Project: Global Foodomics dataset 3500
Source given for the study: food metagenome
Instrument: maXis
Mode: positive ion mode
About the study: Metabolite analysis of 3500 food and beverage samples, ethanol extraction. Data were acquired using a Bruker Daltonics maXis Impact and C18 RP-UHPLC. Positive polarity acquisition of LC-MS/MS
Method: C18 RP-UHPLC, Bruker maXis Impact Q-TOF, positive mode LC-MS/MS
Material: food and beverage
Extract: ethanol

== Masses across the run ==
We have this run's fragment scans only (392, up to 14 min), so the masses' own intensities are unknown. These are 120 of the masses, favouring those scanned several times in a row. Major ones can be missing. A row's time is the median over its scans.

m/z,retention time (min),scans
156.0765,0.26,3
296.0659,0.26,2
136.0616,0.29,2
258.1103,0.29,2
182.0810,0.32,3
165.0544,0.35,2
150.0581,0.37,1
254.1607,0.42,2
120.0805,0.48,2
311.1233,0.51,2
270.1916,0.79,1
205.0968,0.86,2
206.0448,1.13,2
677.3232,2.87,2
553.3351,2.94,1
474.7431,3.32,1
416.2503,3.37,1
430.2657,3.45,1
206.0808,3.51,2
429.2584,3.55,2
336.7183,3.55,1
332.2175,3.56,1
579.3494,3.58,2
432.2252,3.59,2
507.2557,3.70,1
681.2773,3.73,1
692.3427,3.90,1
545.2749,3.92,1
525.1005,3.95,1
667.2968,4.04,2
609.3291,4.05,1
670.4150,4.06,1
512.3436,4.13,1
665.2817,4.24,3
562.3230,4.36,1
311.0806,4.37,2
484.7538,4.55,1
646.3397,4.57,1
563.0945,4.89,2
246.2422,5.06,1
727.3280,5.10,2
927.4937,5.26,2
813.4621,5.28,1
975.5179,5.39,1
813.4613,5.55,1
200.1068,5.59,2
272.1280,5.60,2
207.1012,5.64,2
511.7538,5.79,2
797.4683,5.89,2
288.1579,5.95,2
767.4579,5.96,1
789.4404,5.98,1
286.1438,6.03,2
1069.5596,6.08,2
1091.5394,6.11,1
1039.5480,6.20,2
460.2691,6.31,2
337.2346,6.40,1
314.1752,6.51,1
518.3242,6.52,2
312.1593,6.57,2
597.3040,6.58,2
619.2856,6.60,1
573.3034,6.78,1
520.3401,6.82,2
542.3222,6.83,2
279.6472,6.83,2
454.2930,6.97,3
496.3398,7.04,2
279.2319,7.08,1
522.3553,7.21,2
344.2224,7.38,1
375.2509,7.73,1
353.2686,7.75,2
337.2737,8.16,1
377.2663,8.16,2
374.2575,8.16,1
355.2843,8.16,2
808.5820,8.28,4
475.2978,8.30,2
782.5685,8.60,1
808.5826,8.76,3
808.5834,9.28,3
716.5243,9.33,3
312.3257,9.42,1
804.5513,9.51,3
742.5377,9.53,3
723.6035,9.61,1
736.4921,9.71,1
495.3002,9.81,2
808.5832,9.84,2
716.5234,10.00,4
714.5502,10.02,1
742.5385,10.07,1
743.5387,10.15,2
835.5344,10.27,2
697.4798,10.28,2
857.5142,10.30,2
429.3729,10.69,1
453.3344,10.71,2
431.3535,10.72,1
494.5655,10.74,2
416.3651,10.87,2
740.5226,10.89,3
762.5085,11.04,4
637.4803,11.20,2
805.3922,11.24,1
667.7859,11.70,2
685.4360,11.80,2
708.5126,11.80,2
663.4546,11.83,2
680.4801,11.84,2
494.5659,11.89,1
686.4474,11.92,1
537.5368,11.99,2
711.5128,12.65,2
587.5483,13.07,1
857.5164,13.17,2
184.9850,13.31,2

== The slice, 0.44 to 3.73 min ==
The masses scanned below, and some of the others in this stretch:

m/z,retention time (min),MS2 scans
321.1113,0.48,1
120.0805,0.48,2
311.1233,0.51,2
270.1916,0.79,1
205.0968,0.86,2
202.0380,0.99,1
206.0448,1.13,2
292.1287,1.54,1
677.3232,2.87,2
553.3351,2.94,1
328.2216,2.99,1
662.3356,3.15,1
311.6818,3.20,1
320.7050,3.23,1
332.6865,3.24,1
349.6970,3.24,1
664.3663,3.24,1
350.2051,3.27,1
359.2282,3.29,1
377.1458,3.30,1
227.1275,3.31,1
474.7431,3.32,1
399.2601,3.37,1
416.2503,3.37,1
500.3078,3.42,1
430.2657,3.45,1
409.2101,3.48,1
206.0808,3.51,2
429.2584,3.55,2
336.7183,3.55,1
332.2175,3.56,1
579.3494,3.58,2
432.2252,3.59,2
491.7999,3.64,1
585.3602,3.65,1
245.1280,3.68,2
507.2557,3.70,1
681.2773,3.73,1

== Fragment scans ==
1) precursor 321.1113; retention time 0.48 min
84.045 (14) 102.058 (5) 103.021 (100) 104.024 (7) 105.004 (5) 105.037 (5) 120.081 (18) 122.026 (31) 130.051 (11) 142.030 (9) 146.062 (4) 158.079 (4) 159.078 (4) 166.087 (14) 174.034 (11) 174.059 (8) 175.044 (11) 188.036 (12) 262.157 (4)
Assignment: Best ion formula, uncertain: C12H21N2O6S+.
Assigned peaks: m/z 84.045 C4H6NO+; m/z 103.021 C4H7OS+; m/z 105.037 C4H9OS+; m/z 120.081 C8H10N+; m/z 122.026 C3H8NO2S+; m/z 130.051 C5H8NO3+; m/z 166.087 C9H12NO2+; m/z 175.044 C10H9NS+•; m/z 188.036 C7H10NO3S+

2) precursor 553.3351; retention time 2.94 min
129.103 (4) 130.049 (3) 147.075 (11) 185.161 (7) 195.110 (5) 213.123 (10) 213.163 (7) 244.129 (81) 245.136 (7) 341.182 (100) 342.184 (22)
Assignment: Best ion formula, uncertain: C26H45N6O7+.
Possible structures for C26H44N6O7 [M+H]+ (probability): CC(C)CC(=O)NC(CCCCN)C(=O)N1CCCC1C(=O)N1CCCC1C(=O)NC(CCC(N)=O)C(=O)O (in silico): 11%; other: 89%
Assigned peaks: m/z 213.123 C10H17N2O3+; m/z 213.163 C16H21+; m/z 244.129 C10H18N3O4+; m/z 245.136 C8H17N6O3+; m/z 341.182 C15H25N4O5+

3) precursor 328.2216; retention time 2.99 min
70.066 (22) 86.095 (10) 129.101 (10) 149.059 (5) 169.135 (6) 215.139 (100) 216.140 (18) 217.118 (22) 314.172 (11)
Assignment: Likely formula C16H29N3O4 ([M+H]+, ion C16H30N3O4+).
Possible structures for C16H29N3O4 [M+H]+ (probability): Ile-Pro-Val, CCC(C)C(N)C(=O)N1CCCC1C(=O)NC(C(=O)O)C(C)C: 29%; Leu-Pro-Val, CC(C)CC(N)C(=O)N1CCCC1C(=O)NC(C(=O)O)C(C)C: 10%; CCC(C)C(NC(=O)C1CCCN1C(=O)C(N)C(C)C)C(=O)O: 3%; other: 58%
Assigned peaks: m/z 70.066 C4H8N+; m/z 149.059 C9H9O2+; m/z 215.139 C10H19N2O3+; m/z 217.118 C9H17N2O4+

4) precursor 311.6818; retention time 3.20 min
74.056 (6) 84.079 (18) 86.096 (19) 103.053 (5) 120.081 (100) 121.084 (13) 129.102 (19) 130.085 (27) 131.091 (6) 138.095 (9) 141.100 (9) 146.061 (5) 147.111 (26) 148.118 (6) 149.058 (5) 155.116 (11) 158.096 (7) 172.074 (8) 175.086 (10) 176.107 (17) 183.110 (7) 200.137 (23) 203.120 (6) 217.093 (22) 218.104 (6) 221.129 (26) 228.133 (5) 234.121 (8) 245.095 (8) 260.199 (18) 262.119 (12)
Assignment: By mass alone: 86.096 C5H12N+.

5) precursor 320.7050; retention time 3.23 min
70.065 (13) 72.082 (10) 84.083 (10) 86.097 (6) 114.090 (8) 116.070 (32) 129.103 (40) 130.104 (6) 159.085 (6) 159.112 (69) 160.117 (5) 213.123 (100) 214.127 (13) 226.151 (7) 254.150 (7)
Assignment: By mass alone: 116.070 C5H10NO2+, 70.065 C4H8N+.

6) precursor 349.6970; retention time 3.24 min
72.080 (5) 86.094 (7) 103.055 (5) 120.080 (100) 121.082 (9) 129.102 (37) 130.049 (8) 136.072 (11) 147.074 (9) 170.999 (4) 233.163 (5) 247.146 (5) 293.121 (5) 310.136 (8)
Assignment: By mass alone: 130.049 C5H8NO3+, 129.102 C6H13N2O+.

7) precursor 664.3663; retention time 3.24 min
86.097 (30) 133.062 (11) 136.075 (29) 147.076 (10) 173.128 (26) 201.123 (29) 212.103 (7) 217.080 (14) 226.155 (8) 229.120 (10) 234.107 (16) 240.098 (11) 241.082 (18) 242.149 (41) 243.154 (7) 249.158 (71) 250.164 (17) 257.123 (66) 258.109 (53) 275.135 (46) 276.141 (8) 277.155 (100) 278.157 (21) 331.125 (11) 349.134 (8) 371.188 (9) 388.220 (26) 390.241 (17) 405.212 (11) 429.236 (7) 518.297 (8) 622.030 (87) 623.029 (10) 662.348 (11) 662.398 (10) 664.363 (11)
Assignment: Best ion formula, uncertain: C31H50N7O9+.
Assigned peaks: m/z 86.097 C5H12N+; m/z 136.075 C8H10NO+; m/z 147.076 C5H11N2O3+; m/z 173.128 C8H17N2O2+; m/z 201.123 C9H17N2O3+; m/z 212.103 C9H14N3O3+; m/z 226.155 C11H20N3O2+; m/z 229.120 C11H13N6+; m/z 234.107 C8H16N3O5+; m/z 242.149 C11H20N3O3+; m/z 249.158 C14H21N2O2+; m/z 275.135 C10H19N4O5+; m/z 276.141 C8H18N7O4+; m/z 277.155 C15H21N2O3+; m/z 331.125 C12H19N4O7+; m/z 371.188 C11H27N6O8+; m/z 390.241 C26H32NO2+; m/z 518.297 C26H40N5O6+; m/z 664.363 C31H50N7O9+ precursor

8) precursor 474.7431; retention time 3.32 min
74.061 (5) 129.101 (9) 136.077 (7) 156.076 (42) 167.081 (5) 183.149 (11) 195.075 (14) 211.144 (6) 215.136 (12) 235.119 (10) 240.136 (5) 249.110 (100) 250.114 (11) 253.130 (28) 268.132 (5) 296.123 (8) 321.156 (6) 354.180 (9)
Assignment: By mass alone: 156.076 C6H10N3O2+, 74.061 C3H8NO+.

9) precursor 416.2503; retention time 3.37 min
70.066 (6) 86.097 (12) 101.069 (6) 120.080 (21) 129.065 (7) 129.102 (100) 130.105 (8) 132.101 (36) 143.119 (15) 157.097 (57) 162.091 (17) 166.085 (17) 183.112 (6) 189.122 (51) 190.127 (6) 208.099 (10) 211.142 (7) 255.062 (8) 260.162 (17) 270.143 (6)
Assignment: Best ion formula, uncertain: C18H34N5O6+.
Possible structures for C18H33N5O6 [M+H]+ (probability): CCC(C)C(NC(=O)CNC(=O)C(NC(=O)C(N)CCC(N)=O)C(C)C)C(=O)O: 8%; COC(=O)C(C)NC(=O)C(C)(C)NC(=O)C(C)NC(=O)C(C)(C)NC(=O)C(C)N: 5%; CC(C)CC(NC(=O)CNC(=O)C(NC(=O)CNC(=O)C(C)N)C(C)C)C(=O)O (in silico): 3%; other: 84%
Assigned peaks: m/z 86.097 C5H12N+; m/z 120.080 C8H10N+; m/z 129.065 C5H9N2O2+; m/z 129.102 C6H13N2O+; m/z 132.101 C6H14NO2+; m/z 157.097 C7H13N2O2+; m/z 162.091 C10H12NO+; m/z 166.085 C9H12NO2+; m/z 183.112 C9H15N2O2+; m/z 189.122 C8H17N2O3+; m/z 208.099 C14H12N2+•; m/z 270.143 C12H20N3O4+

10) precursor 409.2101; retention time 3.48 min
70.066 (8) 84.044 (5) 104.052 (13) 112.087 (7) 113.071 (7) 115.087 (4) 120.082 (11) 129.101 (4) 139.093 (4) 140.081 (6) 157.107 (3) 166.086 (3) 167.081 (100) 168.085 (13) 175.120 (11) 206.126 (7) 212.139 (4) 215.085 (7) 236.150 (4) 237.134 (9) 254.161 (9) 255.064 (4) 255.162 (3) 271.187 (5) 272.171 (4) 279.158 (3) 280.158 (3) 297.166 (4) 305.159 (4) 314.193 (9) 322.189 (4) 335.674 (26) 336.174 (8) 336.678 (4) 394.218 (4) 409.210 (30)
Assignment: By mass alone: 167.081 C8H11N2O2+, 140.081 C6H10N3O+, 113.071 C5H9N2O+.

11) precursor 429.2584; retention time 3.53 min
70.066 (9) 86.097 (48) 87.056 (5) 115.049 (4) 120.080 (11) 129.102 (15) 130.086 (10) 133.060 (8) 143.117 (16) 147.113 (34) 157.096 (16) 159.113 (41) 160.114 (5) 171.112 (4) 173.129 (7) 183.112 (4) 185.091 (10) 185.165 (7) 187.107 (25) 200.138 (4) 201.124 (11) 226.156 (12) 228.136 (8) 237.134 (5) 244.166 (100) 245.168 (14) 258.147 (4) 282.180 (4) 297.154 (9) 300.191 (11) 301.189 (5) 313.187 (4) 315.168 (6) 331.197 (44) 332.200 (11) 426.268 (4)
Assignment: By mass alone: 159.113 C7H15N2O2+, 147.113 C6H15N2O2+, 120.080 C8H10N+.

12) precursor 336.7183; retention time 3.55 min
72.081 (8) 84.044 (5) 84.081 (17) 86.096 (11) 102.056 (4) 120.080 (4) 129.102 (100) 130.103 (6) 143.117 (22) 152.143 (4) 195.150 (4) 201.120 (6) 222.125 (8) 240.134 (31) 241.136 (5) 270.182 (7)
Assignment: By mass alone: 129.102 C6H13N2O+, 86.096 C5H12N+, 84.081 C5H10N+, 84.044 C4H6NO+, 72.081 C4H10N+.

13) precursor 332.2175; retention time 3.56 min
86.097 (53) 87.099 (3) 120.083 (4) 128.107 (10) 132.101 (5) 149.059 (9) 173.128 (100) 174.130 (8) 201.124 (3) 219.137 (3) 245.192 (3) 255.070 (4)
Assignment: Likely formula C15H29N3O5 ([M+H]+, ion C15H30N3O5+). Likely class: Carboxylic acids and derivatives.
Possible structures for C15H29N3O5 [M+H]+ (probability): Ser-Ile-Ile, CCC(C)C(NC(=O)C(NC(=O)C(N)CO)C(C)CC)C(=O)O: 16%; Ser-Ile-Leu, CCC(C)C(NC(=O)C(N)CO)C(=O)NC(CC(C)C)C(=O)O: 10%; Ser-Leu-Leu, CC(C)CC(NC(=O)C(CC(C)C)NC(=O)C(N)CO)C(=O)O: 4%; Ser-Leu-Ile, CCC(C)C(NC(=O)C(CC(C)C)NC(=O)C(N)CO)C(=O)O: 4%; other: 66%
Assigned peaks: m/z 86.097 C5H12N+; m/z 128.107 C7H14NO+; m/z 132.101 C6H14NO2+; m/z 149.059 C9H9O2+; m/z 173.128 C8H17N2O2+

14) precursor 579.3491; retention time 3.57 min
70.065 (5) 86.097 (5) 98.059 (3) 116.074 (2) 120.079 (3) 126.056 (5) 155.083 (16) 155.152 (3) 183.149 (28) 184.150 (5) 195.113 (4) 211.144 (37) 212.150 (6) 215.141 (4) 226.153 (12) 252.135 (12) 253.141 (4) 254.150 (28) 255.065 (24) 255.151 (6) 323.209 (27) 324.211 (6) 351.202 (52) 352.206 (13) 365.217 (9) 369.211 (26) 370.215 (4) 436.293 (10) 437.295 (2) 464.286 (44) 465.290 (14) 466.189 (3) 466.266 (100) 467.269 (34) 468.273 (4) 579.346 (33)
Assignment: Likely formula C28H46N6O7 ([M+H]+, ion C28H47N6O7+). Likely class: Polypeptides.
Assigned peaks: m/z 70.065 C4H8N+; m/z 86.097 C5H12N+; m/z 183.149 C10H19N2O+; m/z 211.144 C11H19N2O2+; m/z 226.153 C9H18N6O+•; m/z 254.150 C12H20N3O3+; m/z 351.202 C17H27N4O4+; m/z 365.217 C18H29N4O4+; m/z 369.211 C17H29N4O5+; m/z 464.286 C23H38N5O5+; m/z 466.266 C22H36N5O6+; m/z 579.346 C28H47N6O7+ precursor

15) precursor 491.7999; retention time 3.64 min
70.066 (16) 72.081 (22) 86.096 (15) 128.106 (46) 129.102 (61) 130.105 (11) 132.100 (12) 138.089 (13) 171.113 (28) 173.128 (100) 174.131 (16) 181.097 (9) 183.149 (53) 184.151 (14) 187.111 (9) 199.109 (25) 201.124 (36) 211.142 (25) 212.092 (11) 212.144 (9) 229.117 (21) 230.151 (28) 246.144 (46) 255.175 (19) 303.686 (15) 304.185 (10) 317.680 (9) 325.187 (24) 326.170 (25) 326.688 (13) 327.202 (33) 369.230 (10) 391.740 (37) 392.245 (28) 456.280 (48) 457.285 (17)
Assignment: By mass alone: 129.102 C6H13N2O+, 86.096 C5H12N+, 72.081 C4H10N+.

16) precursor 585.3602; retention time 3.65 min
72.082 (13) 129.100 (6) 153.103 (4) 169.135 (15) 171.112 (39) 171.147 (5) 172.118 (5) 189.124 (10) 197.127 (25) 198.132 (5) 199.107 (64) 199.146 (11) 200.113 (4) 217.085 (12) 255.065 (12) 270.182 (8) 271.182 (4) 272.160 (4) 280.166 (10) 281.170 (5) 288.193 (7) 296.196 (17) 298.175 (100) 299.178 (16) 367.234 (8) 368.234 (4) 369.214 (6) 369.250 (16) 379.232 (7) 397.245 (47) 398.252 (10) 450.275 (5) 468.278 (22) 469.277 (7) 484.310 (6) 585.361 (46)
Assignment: Best ion formula, uncertain: C27H49N6O8+.
Assigned peaks: m/z 72.082 C4H10N+; m/z 171.112 C8H15N2O2+; m/z 197.127 C10H17N2O2+; m/z 199.107 C9H15N2O3+; m/z 217.085 C13H13O3+; m/z 272.160 C12H22N3O4+; m/z 280.166 C14H22N3O3+; m/z 296.196 C15H26N3O3+; m/z 298.175 C14H24N3O4+; m/z 397.245 C19H33N4O5+; m/z 398.252 C21H36NO6+; m/z 484.310 C23H42N5O6+; m/z 585.361 C27H49N6O8+ precursor

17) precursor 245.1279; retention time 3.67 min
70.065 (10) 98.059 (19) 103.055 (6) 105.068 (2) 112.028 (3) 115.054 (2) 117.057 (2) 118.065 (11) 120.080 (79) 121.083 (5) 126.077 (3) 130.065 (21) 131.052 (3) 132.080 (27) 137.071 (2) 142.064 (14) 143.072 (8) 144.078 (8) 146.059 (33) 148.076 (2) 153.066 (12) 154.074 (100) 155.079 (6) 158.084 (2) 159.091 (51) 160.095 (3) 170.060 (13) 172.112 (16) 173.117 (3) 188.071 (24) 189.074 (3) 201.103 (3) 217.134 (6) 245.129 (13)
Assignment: [M+H]+ of C14H16N2O2; probably cyclo(L-Phe-D-Pro), O=C1NC(Cc2ccccc2)C(=O)N2CCCC12 or a near isomer. Likely class: Carboxylic acids and derivatives.
Assigned peaks: m/z 70.065 C4H8N+; m/z 98.059 C5H8NO+; m/z 103.055 C8H7+; m/z 118.065 C8H8N+; m/z 130.065 C9H8N+; m/z 132.080 C9H10N+; m/z 142.064 C10H8N+; m/z 146.059 C9H8NO+ loss of C5H9NO; m/z 153.066 C7H9N2O2+ loss of C7H8; m/z 154.074 C7H10N2O2+•; m/z 159.091 C10H11N2+ loss of C4H6O2; m/z 170.060 C11H8NO+ loss of C3H9NO; m/z 172.112 C12H14N+ loss of C2H3NO2; m/z 188.071 C11H10NO2+ loss of C3H7N; m/z 217.134 C13H17N2O+ loss of CO; m/z 245.129 C14H17N2O2+ precursor

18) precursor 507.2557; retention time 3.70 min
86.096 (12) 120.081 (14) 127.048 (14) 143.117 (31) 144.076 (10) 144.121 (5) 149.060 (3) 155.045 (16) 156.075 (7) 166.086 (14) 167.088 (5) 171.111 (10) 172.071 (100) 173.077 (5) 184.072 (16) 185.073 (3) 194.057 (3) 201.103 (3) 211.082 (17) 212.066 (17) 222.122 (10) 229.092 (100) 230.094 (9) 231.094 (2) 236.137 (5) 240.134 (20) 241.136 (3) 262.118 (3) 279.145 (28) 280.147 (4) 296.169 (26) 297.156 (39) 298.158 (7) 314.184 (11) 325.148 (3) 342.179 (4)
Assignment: Likely formula C23H34N6O7 ([M+H]+, ion C23H35N6O7+). Likely class: Polypeptides.
Assigned peaks: m/z 86.096 C5H12N+; m/z 120.081 C8H10N+; m/z 143.117 C7H15N2O+; m/z 144.076 C5H10N3O2+; m/z 155.045 C6H7N2O3+; m/z 166.086 C9H12NO2+; m/z 172.071 C6H10N3O3+; m/z 184.072 C7H10N3O3+; m/z 211.082 C8H11N4O3+; m/z 212.066 C8H10N3O4+; m/z 229.092 C8H13N4O4+; m/z 240.134 C11H18N3O3+; m/z 279.145 C13H19N4O3+; m/z 296.169 C12H26NO7+; m/z 297.156 C13H21N4O4+

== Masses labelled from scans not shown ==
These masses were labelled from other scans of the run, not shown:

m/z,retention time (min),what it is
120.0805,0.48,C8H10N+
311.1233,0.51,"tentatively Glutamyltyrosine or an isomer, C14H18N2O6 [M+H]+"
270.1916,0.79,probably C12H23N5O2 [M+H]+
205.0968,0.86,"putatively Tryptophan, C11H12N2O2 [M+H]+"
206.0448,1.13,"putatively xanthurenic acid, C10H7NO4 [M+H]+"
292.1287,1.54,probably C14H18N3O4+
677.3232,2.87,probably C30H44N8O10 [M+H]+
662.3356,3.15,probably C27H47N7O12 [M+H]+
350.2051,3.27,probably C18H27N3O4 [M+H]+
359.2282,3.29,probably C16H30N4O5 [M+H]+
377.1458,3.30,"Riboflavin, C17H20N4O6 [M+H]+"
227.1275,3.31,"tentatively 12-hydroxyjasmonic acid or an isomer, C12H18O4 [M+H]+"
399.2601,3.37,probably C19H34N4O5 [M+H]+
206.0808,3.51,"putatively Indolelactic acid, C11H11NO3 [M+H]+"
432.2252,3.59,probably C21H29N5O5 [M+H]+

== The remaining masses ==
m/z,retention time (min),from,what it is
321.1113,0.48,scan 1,tentatively C12H21N2O6S+
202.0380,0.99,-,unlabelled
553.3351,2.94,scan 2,tentatively C26H45N6O7+
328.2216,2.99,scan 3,probably C16H29N3O4 [M+H]+
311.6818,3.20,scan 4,unlabelled
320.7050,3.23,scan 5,unlabelled
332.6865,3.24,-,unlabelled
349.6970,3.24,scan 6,unlabelled
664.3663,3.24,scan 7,tentatively C31H50N7O9+
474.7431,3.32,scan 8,unlabelled
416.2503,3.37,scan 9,tentatively C18H34N5O6+
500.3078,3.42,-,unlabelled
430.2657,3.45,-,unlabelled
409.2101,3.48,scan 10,unlabelled
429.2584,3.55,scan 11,unlabelled
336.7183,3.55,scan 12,unlabelled
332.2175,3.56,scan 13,probably C15H29N3O5 [M+H]+
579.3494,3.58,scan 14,probably C28H46N6O7 [M+H]+
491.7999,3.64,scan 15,unlabelled
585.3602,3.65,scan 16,tentatively C27H49N6O8+
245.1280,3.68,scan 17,"likely cyclo(L-Phe-D-Pro) or an isomer, C14H16N2O2 [M+H]+"
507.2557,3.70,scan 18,probably C23H34N6O7 [M+H]+
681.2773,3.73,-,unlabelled